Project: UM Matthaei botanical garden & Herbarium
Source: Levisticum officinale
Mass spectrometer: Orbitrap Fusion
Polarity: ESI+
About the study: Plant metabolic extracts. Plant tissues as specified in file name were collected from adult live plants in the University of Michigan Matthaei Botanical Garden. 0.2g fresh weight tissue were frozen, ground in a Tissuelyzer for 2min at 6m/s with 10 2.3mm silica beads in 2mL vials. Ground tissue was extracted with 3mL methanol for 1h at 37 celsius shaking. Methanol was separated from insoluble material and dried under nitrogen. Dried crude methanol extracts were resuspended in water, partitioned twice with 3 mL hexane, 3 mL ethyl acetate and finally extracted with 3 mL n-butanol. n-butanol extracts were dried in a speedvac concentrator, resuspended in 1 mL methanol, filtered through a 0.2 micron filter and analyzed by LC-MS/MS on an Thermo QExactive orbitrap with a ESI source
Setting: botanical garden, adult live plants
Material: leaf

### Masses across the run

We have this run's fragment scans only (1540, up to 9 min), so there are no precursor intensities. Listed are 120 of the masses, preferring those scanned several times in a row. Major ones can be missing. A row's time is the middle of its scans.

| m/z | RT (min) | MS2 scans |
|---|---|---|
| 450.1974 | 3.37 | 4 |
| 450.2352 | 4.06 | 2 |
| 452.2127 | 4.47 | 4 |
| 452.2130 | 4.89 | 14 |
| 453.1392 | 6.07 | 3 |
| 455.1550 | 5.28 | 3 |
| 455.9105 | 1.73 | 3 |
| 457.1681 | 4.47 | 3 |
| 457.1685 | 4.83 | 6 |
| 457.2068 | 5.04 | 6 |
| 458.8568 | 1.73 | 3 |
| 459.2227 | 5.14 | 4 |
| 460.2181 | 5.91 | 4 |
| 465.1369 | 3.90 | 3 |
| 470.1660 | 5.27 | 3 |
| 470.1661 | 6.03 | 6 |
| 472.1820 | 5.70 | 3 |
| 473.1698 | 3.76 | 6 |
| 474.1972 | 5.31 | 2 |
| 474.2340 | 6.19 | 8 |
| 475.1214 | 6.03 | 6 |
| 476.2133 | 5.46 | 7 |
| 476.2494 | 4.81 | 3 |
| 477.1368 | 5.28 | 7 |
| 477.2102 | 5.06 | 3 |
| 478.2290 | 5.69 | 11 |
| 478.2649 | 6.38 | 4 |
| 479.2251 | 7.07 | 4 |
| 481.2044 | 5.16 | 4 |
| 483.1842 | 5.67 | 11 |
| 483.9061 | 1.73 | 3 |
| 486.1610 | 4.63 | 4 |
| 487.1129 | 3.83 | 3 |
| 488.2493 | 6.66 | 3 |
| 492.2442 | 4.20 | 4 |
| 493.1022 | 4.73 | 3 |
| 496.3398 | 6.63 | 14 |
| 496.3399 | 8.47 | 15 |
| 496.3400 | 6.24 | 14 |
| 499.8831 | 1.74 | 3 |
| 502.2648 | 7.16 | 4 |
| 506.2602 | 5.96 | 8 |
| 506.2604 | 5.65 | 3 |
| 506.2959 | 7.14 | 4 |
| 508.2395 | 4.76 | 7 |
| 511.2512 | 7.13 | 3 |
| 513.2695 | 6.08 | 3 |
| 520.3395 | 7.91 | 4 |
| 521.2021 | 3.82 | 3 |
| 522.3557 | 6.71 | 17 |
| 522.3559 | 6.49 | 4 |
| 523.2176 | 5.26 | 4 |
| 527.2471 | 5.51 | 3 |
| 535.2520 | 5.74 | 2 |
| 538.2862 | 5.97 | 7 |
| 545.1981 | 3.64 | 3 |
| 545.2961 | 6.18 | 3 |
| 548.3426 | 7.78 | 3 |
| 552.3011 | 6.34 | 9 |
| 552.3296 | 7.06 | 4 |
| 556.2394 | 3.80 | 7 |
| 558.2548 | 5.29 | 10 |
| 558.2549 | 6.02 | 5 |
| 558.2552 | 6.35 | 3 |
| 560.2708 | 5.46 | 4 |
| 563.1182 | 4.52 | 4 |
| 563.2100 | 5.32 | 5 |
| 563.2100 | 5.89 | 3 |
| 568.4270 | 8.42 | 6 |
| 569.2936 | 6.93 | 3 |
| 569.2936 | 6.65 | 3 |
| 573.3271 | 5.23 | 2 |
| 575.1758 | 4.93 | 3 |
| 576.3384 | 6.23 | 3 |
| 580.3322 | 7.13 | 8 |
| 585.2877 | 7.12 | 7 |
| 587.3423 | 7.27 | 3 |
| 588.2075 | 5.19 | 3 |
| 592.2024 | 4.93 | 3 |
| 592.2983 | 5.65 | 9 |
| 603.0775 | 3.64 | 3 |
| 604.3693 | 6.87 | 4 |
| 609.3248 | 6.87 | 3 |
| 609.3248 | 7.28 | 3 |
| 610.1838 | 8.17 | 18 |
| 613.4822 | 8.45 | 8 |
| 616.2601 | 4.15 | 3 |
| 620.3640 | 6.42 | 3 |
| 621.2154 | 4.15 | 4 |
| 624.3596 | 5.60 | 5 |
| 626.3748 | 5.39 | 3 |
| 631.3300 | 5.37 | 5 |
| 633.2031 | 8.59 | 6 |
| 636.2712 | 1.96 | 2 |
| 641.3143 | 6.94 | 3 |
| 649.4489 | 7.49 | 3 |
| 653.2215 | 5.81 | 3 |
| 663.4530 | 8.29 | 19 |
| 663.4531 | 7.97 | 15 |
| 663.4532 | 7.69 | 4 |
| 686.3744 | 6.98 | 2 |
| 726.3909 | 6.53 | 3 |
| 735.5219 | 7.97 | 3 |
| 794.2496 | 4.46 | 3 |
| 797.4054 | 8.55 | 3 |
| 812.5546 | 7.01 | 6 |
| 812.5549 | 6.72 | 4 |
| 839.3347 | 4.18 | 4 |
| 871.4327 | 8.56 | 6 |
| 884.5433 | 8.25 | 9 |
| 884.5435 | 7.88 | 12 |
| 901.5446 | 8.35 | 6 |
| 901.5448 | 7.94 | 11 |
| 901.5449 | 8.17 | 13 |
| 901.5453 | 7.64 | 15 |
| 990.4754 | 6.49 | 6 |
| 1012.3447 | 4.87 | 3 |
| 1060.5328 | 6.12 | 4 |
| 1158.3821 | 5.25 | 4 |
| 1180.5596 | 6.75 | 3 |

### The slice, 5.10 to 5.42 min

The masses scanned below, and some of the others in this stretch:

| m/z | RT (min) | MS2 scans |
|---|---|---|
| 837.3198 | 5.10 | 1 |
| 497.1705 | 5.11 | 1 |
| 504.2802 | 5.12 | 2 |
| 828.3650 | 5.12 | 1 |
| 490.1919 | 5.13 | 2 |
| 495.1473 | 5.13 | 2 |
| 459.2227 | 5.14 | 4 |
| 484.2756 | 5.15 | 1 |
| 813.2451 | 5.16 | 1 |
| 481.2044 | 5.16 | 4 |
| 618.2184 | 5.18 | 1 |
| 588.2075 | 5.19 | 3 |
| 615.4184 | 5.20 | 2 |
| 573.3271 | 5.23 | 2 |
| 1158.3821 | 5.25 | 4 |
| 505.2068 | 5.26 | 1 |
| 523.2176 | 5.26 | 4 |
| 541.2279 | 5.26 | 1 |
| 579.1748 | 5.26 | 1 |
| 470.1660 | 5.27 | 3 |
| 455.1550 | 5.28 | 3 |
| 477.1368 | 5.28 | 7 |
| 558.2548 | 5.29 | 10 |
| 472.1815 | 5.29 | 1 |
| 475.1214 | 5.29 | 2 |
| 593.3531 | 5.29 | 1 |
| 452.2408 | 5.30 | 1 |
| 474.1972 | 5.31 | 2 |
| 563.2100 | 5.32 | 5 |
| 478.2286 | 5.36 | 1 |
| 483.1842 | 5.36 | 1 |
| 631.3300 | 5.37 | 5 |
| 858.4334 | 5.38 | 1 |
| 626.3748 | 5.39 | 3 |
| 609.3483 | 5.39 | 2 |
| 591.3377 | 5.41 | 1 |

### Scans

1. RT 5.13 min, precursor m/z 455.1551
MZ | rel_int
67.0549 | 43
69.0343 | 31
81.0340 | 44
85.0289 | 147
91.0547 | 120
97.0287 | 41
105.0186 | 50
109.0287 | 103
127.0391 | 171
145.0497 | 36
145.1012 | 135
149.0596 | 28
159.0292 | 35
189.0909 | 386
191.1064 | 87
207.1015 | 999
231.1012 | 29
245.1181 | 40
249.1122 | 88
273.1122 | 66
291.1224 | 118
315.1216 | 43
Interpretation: Tentative composition C21H27O11+. (p = 0.51).
Peak formulas, by exact mass: 67.0549 C5H7+ | 81.0340 C5H5O+ | 85.0289 C4H5O2+ | 91.0547 C7H7+ | 97.0287 C5H5O2+ | 105.0186 C3H5O4+ | 109.0287 C6H5O2+ | 127.0391 C6H7O3+ | 145.1012 C11H13+ | 189.0909 C12H13O2+ | 191.1064 C12H15O2+ | 207.1015 C12H15O3+ | 245.1181 C15H17O3+ | 249.1122 C14H17O4+ | 273.1122 C16H17O4+ (loss of C5H10O7) | 291.1224 C16H19O5+ (loss of C5H8O6)

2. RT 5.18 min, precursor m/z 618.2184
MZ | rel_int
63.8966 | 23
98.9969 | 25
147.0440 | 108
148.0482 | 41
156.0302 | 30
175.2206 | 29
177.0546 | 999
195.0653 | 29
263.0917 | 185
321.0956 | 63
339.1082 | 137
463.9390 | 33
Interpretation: [M+NH4]+ of C30H32O13; a weak lead is COc1cc(C=CC(=O)OCC2OC(OC(C)(C)C3Cc4cc5ccc(=O)oc5c(O)c4O3)C(O)C(O)C2O)ccc1O or something close to it. (p = 0.52).
Peak formulas, by exact mass: 147.0440 C9H7O2+ | 177.0546 C10H9O3+ | 263.0917 C14H15O5+ | 339.1082 C16H19O8+
Ranked candidates for C30H32O13 [M+NH4]+: 0.13 COc1cc(C=CC(=O)OCC2OC(OC(C)(C)C3Cc4cc5ccc(=O)oc5c(O)c4O3)C(O)C(O)C2O)ccc1O | 0.87 not listed

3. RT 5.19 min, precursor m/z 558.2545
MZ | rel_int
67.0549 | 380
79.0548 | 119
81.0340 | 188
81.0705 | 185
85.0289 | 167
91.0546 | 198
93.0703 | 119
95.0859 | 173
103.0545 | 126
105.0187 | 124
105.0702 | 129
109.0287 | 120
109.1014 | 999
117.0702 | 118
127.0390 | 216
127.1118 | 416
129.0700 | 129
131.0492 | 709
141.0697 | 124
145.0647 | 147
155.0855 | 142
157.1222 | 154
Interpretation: Likely formula C26H36O12 ([M+NH4]+, ion C26H40NO12+). (p = 0.98).
Peak formulas, by exact mass: 67.0549 C5H7+ | 79.0548 C6H7+ | 81.0340 C5H5O+ | 81.0705 C6H9+ | 85.0289 C4H5O2+ | 91.0546 C7H7+ | 93.0703 C7H9+ | 95.0859 C7H11+ | 103.0545 C8H7+ | 105.0187 C3H5O4+ | 105.0702 C8H9+ | 109.0287 C6H5O2+ | 109.1014 C8H13+ | 117.0702 C9H9+ | 127.0390 C6H7O3+ | 127.1118 C8H15O+ | 129.0700 C10H9+ | 131.0492 C9H7O+ | 141.0697 C11H9+ | 145.0647 C10H9O+ | 155.0855 C12H11+ | 157.1222 C9H17O2+

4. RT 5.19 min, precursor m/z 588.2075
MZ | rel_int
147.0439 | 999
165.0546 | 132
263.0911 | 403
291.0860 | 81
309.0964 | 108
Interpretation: [M+NH4]+ of C29H30O12; a weak lead is Apiumoside, CC(C)(OC1OC(COC(=O)C=Cc2ccc(O)cc2)C(O)C(O)C1O)C1Cc2cc3ccc(=O)oc3c(O)c2O1 or something close to it. (p = 0.51).
Peak formulas, by exact mass: 147.0439 C9H7O2+ | 165.0546 C9H9O3+ | 263.0911 C14H15O5+ | 291.0860 C15H15O6+ | 309.0964 C15H17O7+
Ranked candidates for C29H30O12 [M+NH4]+: 0.22 Apiumoside, CC(C)(OC1OC(COC(=O)C=Cc2ccc(O)cc2)C(O)C(O)C1O)C1Cc2cc3ccc(=O)oc3c(O)c2O1 | 0.78 not listed

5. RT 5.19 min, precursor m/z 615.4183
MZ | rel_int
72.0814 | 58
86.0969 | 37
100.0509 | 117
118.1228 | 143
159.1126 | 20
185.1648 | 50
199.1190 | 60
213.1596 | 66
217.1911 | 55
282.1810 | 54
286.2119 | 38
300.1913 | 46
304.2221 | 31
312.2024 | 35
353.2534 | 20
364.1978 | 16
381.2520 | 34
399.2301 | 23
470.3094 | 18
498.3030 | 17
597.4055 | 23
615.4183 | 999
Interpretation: Likely formula C28H54N8O7 ([M+H]+, ion C28H55N8O7+). (p = 0.97). Likely class: Polypeptides.
Peak formulas, by exact mass: 72.0814 C4H10N+ | 86.0969 C5H12N+ | 100.0509 C3H6N3O+ | 118.1228 C6H16NO+ | 159.1126 C7H15N2O2+ | 185.1648 C10H21N2O+ | 199.1190 C8H15N4O2+ | 213.1596 C11H21N2O2+ | 217.1911 C11H25N2O2+ | 282.1810 C14H24N3O3+ | 300.1913 C14H26N3O4+ | 353.2534 C17H37O7+ | 381.2520 C21H35NO5+• | 399.2301 C12H31N8O7+ | 470.3094 C21H40N7O5+ (loss of C7H15NO2) | 498.3030 C22H40N7O6+ (loss of C6H15NO) | 615.4183 precursor

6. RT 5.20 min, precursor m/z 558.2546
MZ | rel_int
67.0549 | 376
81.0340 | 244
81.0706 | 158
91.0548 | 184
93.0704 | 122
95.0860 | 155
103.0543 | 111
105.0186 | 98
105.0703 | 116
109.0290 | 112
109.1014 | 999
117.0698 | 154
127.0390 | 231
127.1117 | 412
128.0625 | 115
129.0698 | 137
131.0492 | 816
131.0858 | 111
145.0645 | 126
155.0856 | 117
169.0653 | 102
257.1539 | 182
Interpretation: Likely formula C26H36O12 ([M+NH4]+, ion C26H40NO12+). (p = 0.97).
Peak formulas, by exact mass: 67.0549 C5H7+ | 81.0340 C5H5O+ | 81.0706 C6H9+ | 91.0548 C7H7+ | 93.0704 C7H9+ | 95.0860 C7H11+ | 103.0543 C8H7+ | 105.0186 C3H5O4+ | 105.0703 C8H9+ | 109.0290 C6H5O2+ | 109.1014 C8H13+ | 117.0698 C9H9+ | 127.0390 C6H7O3+ | 127.1117 C8H15O+ | 128.0625 C10H8+• | 129.0698 C10H9+ | 131.0492 C9H7O+ | 131.0858 C10H11+ | 145.0645 C10H9O+ | 155.0856 C12H11+ | 169.0653 C12H9O+ | 257.1539 C17H21O2+

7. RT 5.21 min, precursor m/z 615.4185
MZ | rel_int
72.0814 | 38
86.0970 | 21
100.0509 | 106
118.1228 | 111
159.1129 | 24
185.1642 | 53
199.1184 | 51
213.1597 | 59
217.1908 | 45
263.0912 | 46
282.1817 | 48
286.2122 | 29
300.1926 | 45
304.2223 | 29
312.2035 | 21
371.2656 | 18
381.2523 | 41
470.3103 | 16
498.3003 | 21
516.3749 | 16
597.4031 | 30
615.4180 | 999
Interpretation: Likely formula C28H54N8O7 ([M+H]+, ion C28H55N8O7+). (p = 0.96). Likely class: Polypeptides.
Peak formulas, by exact mass: 72.0814 C4H10N+ | 86.0970 C5H12N+ | 100.0509 C3H6N3O+ | 118.1228 C6H16NO+ | 159.1129 C7H15N2O2+ | 185.1642 C10H21N2O+ | 199.1184 C8H15N4O2+ | 213.1597 C11H21N2O2+ | 217.1908 C11H25N2O2+ | 263.0912 C14H15O5+ | 282.1817 C14H24N3O3+ | 286.2122 C14H28N3O3+ | 312.2035 C14H26N5O3+ | 371.2656 C18H35N4O4+ | 381.2523 C21H35NO5+• | 615.4180 precursor

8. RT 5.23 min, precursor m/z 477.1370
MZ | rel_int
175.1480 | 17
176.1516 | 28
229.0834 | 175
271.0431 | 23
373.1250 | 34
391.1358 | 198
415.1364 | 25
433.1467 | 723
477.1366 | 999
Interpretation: Likely formula C21H26O11 ([M+Na]+, ion C21H26NaO11+). (p = 0.96).
Peak formulas, by exact mass: 229.0834 C12H14NaO3+ | 373.1250 C18H22NaO7+ (loss of C3H4O4) | 391.1358 C18H24NaO8+ (loss of C3H2O3) | 433.1467 C20H26NaO9+ (loss of CO2) | 477.1366 precursor

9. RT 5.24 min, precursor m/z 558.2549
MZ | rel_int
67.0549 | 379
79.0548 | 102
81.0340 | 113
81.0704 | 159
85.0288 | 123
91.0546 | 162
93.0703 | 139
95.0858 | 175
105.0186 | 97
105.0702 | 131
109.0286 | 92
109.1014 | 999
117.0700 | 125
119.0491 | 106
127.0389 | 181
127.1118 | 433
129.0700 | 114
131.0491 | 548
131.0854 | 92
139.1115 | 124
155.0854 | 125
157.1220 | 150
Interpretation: Likely formula C26H36O12 ([M+NH4]+, ion C26H40NO12+). (p = 0.98).
Peak formulas, by exact mass: 67.0549 C5H7+ | 79.0548 C6H7+ | 81.0340 C5H5O+ | 81.0704 C6H9+ | 85.0288 C4H5O2+ | 91.0546 C7H7+ | 93.0703 C7H9+ | 95.0858 C7H11+ | 105.0186 C3H5O4+ | 105.0702 C8H9+ | 109.0286 C6H5O2+ | 109.1014 C8H13+ | 117.0700 C9H9+ | 119.0491 C8H7O+ | 127.0389 C6H7O3+ | 127.1118 C8H15O+ | 129.0700 C10H9+ | 131.0491 C9H7O+ | 131.0854 C10H11+ | 139.1115 C9H15O+ | 155.0854 C12H11+ | 157.1220 C9H17O2+

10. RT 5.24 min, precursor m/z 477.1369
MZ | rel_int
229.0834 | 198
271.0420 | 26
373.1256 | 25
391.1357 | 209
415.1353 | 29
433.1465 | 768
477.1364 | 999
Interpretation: Likely formula C21H26O11 ([M+Na]+, ion C21H26NaO11+). (p = 0.97). Likely class: Cinnamic acids and derivatives.
Peak formulas, by exact mass: 229.0834 C12H14NaO3+ | 391.1357 C18H24NaO8+ (loss of C3H2O3) | 433.1465 C20H26NaO9+ (loss of CO2) | 477.1364 precursor

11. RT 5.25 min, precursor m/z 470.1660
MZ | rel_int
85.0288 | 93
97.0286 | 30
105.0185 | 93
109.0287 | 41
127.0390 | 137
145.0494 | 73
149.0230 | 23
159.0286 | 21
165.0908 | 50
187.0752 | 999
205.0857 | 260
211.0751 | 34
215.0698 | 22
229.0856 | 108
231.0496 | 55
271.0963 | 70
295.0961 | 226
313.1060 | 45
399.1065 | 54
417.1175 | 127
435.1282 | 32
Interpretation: Likely formula C21H24O11 ([M+NH4]+, ion C21H28NO11+). (p = 0.98).
Peak formulas, by exact mass: 85.0288 C4H5O2+ | 105.0185 C3H5O4+ | 109.0287 C6H5O2+ | 127.0390 C6H7O3+ | 145.0494 C6H9O4+ | 165.0908 C10H13O2+ | 187.0752 C12H11O2+ | 205.0857 C12H13O3+ | 229.0856 C14H13O3+ | 231.0496 C9H11O7+ | 271.0963 C16H15O4+ (loss of C5H13NO7) | 295.0961 C18H15O4+ | 399.1065 C21H19O8+ | 417.1175 C21H21O9+ (loss of 2 H2O + NH3)
Ranked candidates for C21H24O11 [M+NH4]+: 0.21 7-Hydroxybutylidenephthalide 7-(6-malonylglucoside), CCCC=C1OC(=O)c2c(OC3OC(COC(=O)CC(=O)O)C(O)C(O)C3O)cccc21 | 0.79 not listed

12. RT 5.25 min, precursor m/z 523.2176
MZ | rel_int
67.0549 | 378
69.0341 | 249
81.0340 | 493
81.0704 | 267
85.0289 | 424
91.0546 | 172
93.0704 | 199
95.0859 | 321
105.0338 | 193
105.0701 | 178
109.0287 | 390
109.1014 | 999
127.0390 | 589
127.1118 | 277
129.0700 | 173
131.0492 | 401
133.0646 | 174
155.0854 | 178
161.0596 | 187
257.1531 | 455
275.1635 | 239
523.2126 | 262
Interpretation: Elutes with scan 3, and the two masses fit one molecule, C26H36O12, as [M+NH4]+ there and [M+H-H2O]+ here. The ion is then C26H35O11+.
Peak formulas, by exact mass: 67.0549 C5H7+ | 69.0341 C4H5O+ | 81.0340 C5H5O+ | 81.0704 C6H9+ | 85.0289 C4H5O2+ | 91.0546 C7H7+ | 93.0704 C7H9+ | 95.0859 C7H11+ | 105.0338 C7H5O+ | 105.0701 C8H9+ | 109.0287 C6H5O2+ | 109.1014 C8H13+ | 127.0390 C6H7O3+ | 127.1118 C8H15O+ | 129.0700 C10H9+ | 131.0492 C9H7O+ | 133.0646 C9H9O+ | 155.0854 C12H11+ | 161.0596 C10H9O2+ | 257.1531 C17H21O2+ | 275.1635 C17H23O3+ | 523.2126 precursor

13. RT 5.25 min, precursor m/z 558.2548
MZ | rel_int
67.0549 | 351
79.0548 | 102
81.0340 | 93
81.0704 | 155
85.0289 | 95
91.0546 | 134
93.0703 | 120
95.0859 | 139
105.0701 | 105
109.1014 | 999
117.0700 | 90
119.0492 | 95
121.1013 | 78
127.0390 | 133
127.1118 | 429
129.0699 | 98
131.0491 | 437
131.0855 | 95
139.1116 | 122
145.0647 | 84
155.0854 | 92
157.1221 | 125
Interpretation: Likely formula C26H36O12 ([M+NH4]+, ion C26H40NO12+). (p = 0.99).
Peak formulas, by exact mass: 67.0549 C5H7+ | 79.0548 C6H7+ | 81.0340 C5H5O+ | 81.0704 C6H9+ | 85.0289 C4H5O2+ | 91.0546 C7H7+ | 93.0703 C7H9+ | 95.0859 C7H11+ | 105.0701 C8H9+ | 109.1014 C8H13+ | 117.0700 C9H9+ | 119.0492 C8H7O+ | 121.1013 C9H13+ | 127.0390 C6H7O3+ | 127.1118 C8H15O+ | 129.0699 C10H9+ | 131.0491 C9H7O+ | 131.0855 C10H11+ | 139.1116 C9H15O+ | 145.0647 C10H9O+ | 155.0854 C12H11+ | 157.1221 C9H17O2+

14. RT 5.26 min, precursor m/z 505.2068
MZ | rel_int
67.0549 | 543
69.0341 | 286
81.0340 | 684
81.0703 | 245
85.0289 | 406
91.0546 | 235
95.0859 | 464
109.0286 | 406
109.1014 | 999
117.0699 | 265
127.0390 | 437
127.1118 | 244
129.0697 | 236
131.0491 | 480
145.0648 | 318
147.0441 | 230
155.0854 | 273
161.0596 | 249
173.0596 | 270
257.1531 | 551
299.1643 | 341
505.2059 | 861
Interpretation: Tentative composition C26H33O10+. (p = 0.62).
Peak formulas, by exact mass: 67.0549 C5H7+ | 69.0341 C4H5O+ | 81.0340 C5H5O+ | 81.0703 C6H9+ | 85.0289 C4H5O2+ | 91.0546 C7H7+ | 95.0859 C7H11+ | 109.0286 C6H5O2+ | 109.1014 C8H13+ | 117.0699 C9H9+ | 127.0390 C6H7O3+ | 127.1118 C8H15O+ | 129.0697 C10H9+ | 131.0491 C9H7O+ | 145.0648 C10H9O+ | 147.0441 C9H7O2+ | 155.0854 C12H11+ | 161.0596 C10H9O2+ | 173.0596 C11H9O2+ | 257.1531 C17H21O2+ | 299.1643 C19H23O3+ | 505.2059 precursor

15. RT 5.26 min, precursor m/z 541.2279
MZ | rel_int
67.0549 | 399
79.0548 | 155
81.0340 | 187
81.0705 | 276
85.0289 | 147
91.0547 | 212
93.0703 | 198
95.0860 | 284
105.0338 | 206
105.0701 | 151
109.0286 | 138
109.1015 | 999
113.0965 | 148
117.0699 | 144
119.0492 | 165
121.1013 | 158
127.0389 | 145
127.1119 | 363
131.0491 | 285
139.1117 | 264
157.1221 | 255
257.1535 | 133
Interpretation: Elutes with scan 3, and the two masses fit one molecule, C26H36O12, as [M+NH4]+ there and [M+H]+ here. So this ion is probably C26H37O12+.
Peak formulas, by exact mass: 67.0549 C5H7+ | 79.0548 C6H7+ | 81.0340 C5H5O+ | 81.0705 C6H9+ | 85.0289 C4H5O2+ | 91.0547 C7H7+ | 93.0703 C7H9+ | 95.0860 C7H11+ | 105.0338 C7H5O+ | 105.0701 C8H9+ | 109.0286 C6H5O2+ | 109.1015 C8H13+ | 113.0965 C7H13O+ | 117.0699 C9H9+ | 119.0492 C8H7O+ | 121.1013 C9H13+ | 127.0389 C6H7O3+ | 127.1119 C8H15O+ | 131.0491 C9H7O+ | 139.1117 C9H15O+ | 157.1221 C9H17O2+ | 257.1535 C17H21O2+

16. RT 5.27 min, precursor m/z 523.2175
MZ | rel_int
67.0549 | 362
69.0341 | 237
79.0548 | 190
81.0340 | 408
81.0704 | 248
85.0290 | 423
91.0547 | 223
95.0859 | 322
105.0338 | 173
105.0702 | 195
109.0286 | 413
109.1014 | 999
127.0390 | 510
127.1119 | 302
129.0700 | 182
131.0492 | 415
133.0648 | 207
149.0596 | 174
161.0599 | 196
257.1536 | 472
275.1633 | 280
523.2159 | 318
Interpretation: Appears at about the same time as scan 3, and the two masses fit one molecule, C26H36O12, as [M+NH4]+ there and [M+H-H2O]+ here. That would make the ion C26H35O11+.
Peak formulas, by exact mass: 67.0549 C5H7+ | 69.0341 C4H5O+ | 79.0548 C6H7+ | 81.0340 C5H5O+ | 81.0704 C6H9+ | 85.0290 C4H5O2+ | 91.0547 C7H7+ | 95.0859 C7H11+ | 105.0338 C7H5O+ | 105.0702 C8H9+ | 109.0286 C6H5O2+ | 109.1014 C8H13+ | 127.0390 C6H7O3+ | 127.1119 C8H15O+ | 129.0700 C10H9+ | 131.0492 C9H7O+ | 133.0648 C9H9O+ | 149.0596 C9H9O2+ | 161.0599 C10H9O2+ | 257.1536 C17H21O2+ | 523.2159 precursor

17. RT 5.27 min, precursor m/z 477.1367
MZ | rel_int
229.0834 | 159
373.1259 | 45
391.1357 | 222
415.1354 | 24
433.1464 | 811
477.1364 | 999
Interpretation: Likely formula C21H26O11 ([M+Na]+, ion C21H26NaO11+). (p = 0.98). Likely class: Cinnamic acids and derivatives.
Peak formulas, by exact mass: 229.0834 C12H14NaO3+ | 373.1259 C18H22NaO7+ (loss of C3H4O4) | 391.1357 C18H24NaO8+ (loss of C3H2O3) | 433.1464 C20H26NaO9+ (loss of CO2) | 477.1364 precursor

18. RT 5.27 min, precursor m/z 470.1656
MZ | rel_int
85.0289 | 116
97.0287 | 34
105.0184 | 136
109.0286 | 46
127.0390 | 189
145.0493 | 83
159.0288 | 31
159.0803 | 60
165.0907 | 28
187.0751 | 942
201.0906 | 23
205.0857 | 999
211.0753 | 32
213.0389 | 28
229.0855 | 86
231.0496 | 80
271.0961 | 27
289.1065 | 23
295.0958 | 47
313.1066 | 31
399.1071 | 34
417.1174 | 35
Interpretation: Likely formula C21H24O11 ([M+NH4]+, ion C21H28NO11+). (p = 0.99).
Peak formulas, by exact mass: 85.0289 C4H5O2+ | 105.0184 C3H5O4+ | 109.0286 C6H5O2+ | 127.0390 C6H7O3+ | 145.0493 C6H9O4+ | 159.0803 C11H11O+ | 187.0751 C12H11O2+ | 205.0857 C12H13O3+ | 229.0855 C14H13O3+ | 231.0496 C9H11O7+ | 295.0958 C18H15O4+
Ranked candidates for C21H24O11 [M+NH4]+: 0.21 7-Hydroxybutylidenephthalide 7-(6-malonylglucoside), CCCC=C1OC(=O)c2c(OC3OC(COC(=O)CC(=O)O)C(O)C(O)C3O)cccc21 | 0.79 not listed

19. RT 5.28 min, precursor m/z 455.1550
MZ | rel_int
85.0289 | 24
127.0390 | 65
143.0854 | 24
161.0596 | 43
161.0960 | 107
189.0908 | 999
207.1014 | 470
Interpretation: Elutes with scan 8, and the two masses fit one molecule, C21H26O11, as [M+Na]+ there and [M+H]+ here. So this ion is probably C21H27O11+.
Peak formulas, by exact mass: 127.0390 C6H7O3+ | 161.0596 C10H9O2+ | 161.0960 C11H13O+ | 189.0908 C12H13O2+ | 207.1014 C12H15O3+

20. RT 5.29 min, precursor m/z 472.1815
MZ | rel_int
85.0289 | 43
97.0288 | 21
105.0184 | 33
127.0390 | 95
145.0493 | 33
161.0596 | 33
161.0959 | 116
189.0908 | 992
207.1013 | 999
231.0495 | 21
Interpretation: Comes out with scan 8, and the two masses fit one molecule, C21H26O11, as [M+Na]+ there and [M+NH4]+ here. So this ion is probably C21H30NO11+.
Peak formulas, by exact mass: 85.0289 C4H5O2+ | 127.0390 C6H7O3+ | 161.0959 C11H13O+ | 189.0908 C12H13O2+ | 207.1013 C12H15O3+

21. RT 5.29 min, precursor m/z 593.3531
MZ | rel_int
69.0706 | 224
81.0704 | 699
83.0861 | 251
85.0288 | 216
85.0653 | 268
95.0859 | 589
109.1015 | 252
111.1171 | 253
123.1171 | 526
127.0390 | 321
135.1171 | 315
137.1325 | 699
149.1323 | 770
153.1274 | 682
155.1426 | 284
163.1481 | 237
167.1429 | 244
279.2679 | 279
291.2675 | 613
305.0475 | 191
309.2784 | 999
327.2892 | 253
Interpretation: Tentative composition C29H53O12+. (p = 0.59).
Peak formulas, by exact mass: 69.0706 C5H9+ | 81.0704 C6H9+ | 83.0861 C6H11+ | 85.0288 C4H5O2+ | 85.0653 C5H9O+ | 95.0859 C7H11+ | 109.1015 C8H13+ | 111.1171 C8H15+ | 123.1171 C9H15+ | 127.0390 C6H7O3+ | 135.1171 C10H15+ | 137.1325 C10H17+ | 149.1323 C11H17+ | 153.1274 C10H17O+ | 155.1426 C10H19O+ | 163.1481 C12H19+ | 167.1429 C11H19O+ | 279.2679 C19H35O+ | 291.2675 C20H35O+ | 309.2784 C20H37O2+ | 327.2892 C20H39O3+

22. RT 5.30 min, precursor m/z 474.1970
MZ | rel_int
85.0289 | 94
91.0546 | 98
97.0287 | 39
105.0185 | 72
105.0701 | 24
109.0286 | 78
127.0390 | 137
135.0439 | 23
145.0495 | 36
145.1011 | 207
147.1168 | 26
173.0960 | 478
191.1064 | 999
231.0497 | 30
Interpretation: Likely formula C21H28O11 ([M+NH4]+, ion C21H32NO11+). (p = 0.98).
Peak formulas, by exact mass: 85.0289 C4H5O2+ | 91.0546 C7H7+ | 105.0185 C3H5O4+ | 109.0286 C6H5O2+ | 127.0390 C6H7O3+ | 145.1011 C11H13+ | 173.0960 C12H13O+ | 191.1064 C12H15O2+

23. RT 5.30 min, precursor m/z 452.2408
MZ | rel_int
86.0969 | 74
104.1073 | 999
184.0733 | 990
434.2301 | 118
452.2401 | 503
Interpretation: Likely formula C20H38NO8P ([M+H]+, ion C20H39NO8P+). (p = 0.84). Likely class: Glycerophospholipids.
Peak formulas, by exact mass: 86.0969 C5H12N+ | 104.1073 C5H14NO+ | 184.0733 C5H15NO4P+ | 434.2301 C20H37NO7P+ (loss of H2O) | 452.2401 precursor

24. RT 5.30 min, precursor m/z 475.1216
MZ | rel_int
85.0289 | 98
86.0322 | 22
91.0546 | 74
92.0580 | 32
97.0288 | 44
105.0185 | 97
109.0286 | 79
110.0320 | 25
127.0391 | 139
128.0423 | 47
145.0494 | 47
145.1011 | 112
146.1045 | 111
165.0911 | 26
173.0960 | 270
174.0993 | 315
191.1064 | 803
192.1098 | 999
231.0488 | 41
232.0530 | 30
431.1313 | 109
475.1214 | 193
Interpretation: Comes out with scan 11, and the two masses fit one molecule, C21H24O11, as [M+NH4]+ there and [M+Na]+ here. So this ion is probably C21H24NaO11+.
Peak formulas, by exact mass: 85.0289 C4H5O2+ | 91.0546 C7H7+ | 97.0288 C5H5O2+ | 105.0185 C3H5O4+ | 109.0286 C6H5O2+ | 127.0391 C6H7O3+ | 145.0494 C6H9O4+ | 145.1011 C11H13+ | 173.0960 C12H13O+ | 191.1064 C12H15O2+ | 231.0488 C7H12NaO7+ | 431.1313 C20H24NaO9+ (loss of CO2) | 475.1214 precursor

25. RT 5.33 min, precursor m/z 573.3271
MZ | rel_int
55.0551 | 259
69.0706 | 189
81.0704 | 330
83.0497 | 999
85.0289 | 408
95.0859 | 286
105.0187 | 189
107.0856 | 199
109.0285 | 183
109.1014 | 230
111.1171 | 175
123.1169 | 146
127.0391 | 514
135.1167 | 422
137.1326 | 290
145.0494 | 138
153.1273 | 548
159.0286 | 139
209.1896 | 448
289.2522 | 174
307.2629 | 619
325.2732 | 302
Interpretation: Likely formula C29H48O11 ([M+H]+, ion C29H49O11+). (p = 0.85). Likely class: Prenol lipids.
Peak formulas, by exact mass: 55.0551 C4H7+ | 69.0706 C5H9+ | 81.0704 C6H9+ | 83.0497 C5H7O+ | 85.0289 C4H5O2+ | 95.0859 C7H11+ | 105.0187 C3H5O4+ | 107.0856 C8H11+ | 109.0285 C6H5O2+ | 109.1014 C8H13+ | 111.1171 C8H15+ | 123.1169 C9H15+ | 127.0391 C6H7O3+ | 135.1167 C10H15+ | 137.1326 C10H17+ | 145.0494 C6H9O4+ | 153.1273 C10H17O+ | 159.0286 C6H7O5+ | 209.1896 C14H25O+ | 289.2522 C20H33O+ | 307.2629 C20H35O2+ | 325.2732 C20H37O3+

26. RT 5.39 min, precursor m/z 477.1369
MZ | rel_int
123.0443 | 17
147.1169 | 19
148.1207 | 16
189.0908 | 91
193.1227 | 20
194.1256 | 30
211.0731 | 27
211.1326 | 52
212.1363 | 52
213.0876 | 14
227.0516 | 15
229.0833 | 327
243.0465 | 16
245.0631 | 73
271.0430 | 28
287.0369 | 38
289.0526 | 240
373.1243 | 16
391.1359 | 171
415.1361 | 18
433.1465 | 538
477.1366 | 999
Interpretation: Likely formula C21H26O11 ([M+Na]+, ion C21H26NaO11+). (p = 0.99).
Peak formulas, by exact mass: 189.0908 C12H13O2+ | 211.0731 C12H12NaO2+ | 211.1326 C12H19O3+ | 229.0833 C12H14NaO3+ | 245.0631 C8H14NaO7+ | 271.0430 C9H12NaO8+ | 287.0369 C9H12NaO9+ (loss of C12H14O2) | 289.0526 C9H14NaO9+ (loss of C12H12O2) | 391.1359 C18H24NaO8+ (loss of C3H2O3) | 433.1465 C20H26NaO9+ (loss of CO2) | 477.1366 precursor

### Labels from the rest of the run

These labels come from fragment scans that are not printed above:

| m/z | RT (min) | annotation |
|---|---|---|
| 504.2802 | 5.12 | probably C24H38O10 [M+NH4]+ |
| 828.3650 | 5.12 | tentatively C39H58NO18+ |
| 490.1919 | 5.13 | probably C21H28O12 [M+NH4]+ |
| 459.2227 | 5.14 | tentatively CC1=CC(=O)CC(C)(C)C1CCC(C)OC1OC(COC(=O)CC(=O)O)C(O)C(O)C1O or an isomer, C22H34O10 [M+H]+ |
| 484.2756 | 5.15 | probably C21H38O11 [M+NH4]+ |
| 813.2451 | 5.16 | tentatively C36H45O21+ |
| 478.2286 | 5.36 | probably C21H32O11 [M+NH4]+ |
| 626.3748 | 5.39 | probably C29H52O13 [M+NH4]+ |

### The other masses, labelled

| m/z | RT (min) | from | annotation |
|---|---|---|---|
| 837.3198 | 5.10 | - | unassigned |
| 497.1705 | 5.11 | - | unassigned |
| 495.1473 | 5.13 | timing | probably [M+Na]+ of the molecule that gives 490.1919 (C21H28O12) |
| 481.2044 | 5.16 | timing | probably [M+Na]+ of the molecule that gives 459.2227 (C22H34O10) |
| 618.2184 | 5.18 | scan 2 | tentatively COc1cc(C=CC(=O)OCC2OC(OC(C)(C)C3Cc4cc5ccc(=O)oc5c(O)c4O3)C(O)C(O)C2O)ccc1O or an isomer, C30H32O13 [M+NH4]+ |
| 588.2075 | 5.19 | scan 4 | tentatively Apiumoside or an isomer, C29H30O12 [M+NH4]+ |
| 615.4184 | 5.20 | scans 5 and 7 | probably C28H54N8O7 [M+H]+ |
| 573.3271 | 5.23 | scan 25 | probably C29H48O11 [M+H]+ |
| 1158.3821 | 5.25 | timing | probably [2M+NH4]+ of the molecule that gives 588.2075 (tentatively Apiumoside or an isomer) |
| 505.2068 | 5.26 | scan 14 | tentatively C26H33O10+ |
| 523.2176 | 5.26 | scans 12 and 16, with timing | probably [M+H-H2O]+ of the molecule that gives 558.2548 (C26H36O12) |
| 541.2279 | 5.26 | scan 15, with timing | probably [M+H]+ of the molecule that gives 558.2548 (C26H36O12) |
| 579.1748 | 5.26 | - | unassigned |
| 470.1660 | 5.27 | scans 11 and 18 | probably C21H24O11 [M+NH4]+ |
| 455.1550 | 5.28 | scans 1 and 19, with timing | probably [M+H]+ of the molecule that gives 472.1815 (C21H26O11) |
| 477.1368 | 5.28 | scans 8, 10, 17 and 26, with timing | probably [M+Na]+ of the molecule that gives 472.1815 (C21H26O11) |
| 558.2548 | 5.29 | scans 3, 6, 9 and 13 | probably C26H36O12 [M+NH4]+ |
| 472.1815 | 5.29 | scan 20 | probably C21H26O11 [M+NH4]+ |
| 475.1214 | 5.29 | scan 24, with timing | probably [M+Na]+ of the molecule that gives 470.1660 (C21H24O11) |
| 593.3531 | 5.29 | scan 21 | tentatively C29H53O12+ |
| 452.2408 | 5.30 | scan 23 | probably C20H38NO8P [M+H]+ |
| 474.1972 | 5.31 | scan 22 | probably C21H28O11 [M+NH4]+ |
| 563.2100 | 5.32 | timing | probably [M+Na]+ of the molecule that gives 558.2548 (C26H36O12) |
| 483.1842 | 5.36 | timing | probably [M+Na]+ of the molecule that gives 478.2286 (C21H32O11) |
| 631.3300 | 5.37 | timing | probably [M+Na]+ of the molecule that gives 626.3748 (C29H52O13) |
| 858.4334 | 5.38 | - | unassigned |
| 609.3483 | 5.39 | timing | probably [M+H]+ of the molecule that gives 626.3748 (C29H52O13) |
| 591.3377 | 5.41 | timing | probably [M+H-H2O]+ of the molecule that gives 626.3748 (C29H52O13) |

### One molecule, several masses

- At 5.13 min, 2 masses probably come from one molecule, C21H28O12: 490.1919 [M+NH4]+ and 495.1473 [M+Na]+.
- At 5.14 min, 2 masses probably come from one molecule, tentatively CC1=CC(=O)CC(C)(C)C1CCC(C)OC1OC(COC(=O)CC(=O)O)C(O)C(O)C1O or an isomer (C22H34O10): 459.2227 [M+H]+ and 481.2044 [M+Na]+.
- At 5.19 min, 2 masses probably come from one molecule, tentatively Apiumoside or an isomer (C29H30O12): 588.2075 [M+NH4]+ and 1158.3821 [2M+NH4]+.
- At 5.27 min, 2 masses probably come from one molecule, C21H24O11: 470.1660 [M+NH4]+ and 475.1214 [M+Na]+.
- At 5.29 min, 4 masses probably come from one molecule, C26H36O12: 558.2548 [M+NH4]+, 541.2279 [M+H]+, 563.2100 [M+Na]+ and 523.2176 [M+H-H2O]+.
- At 5.29 min, 3 masses probably come from one molecule, C21H26O11: 472.1815 [M+NH4]+, 455.1550 [M+H]+ and 477.1368 [M+Na]+.
- At 5.36 min, 2 masses probably come from one molecule, C21H32O11: 478.2286 [M+NH4]+ and 483.1842 [M+Na]+.
- At 5.39 min, 4 masses probably come from one molecule, C29H52O13: 626.3748 [M+NH4]+, 609.3483 [M+H]+, 631.3300 [M+Na]+ and 591.3377 [M+H-H2O]+.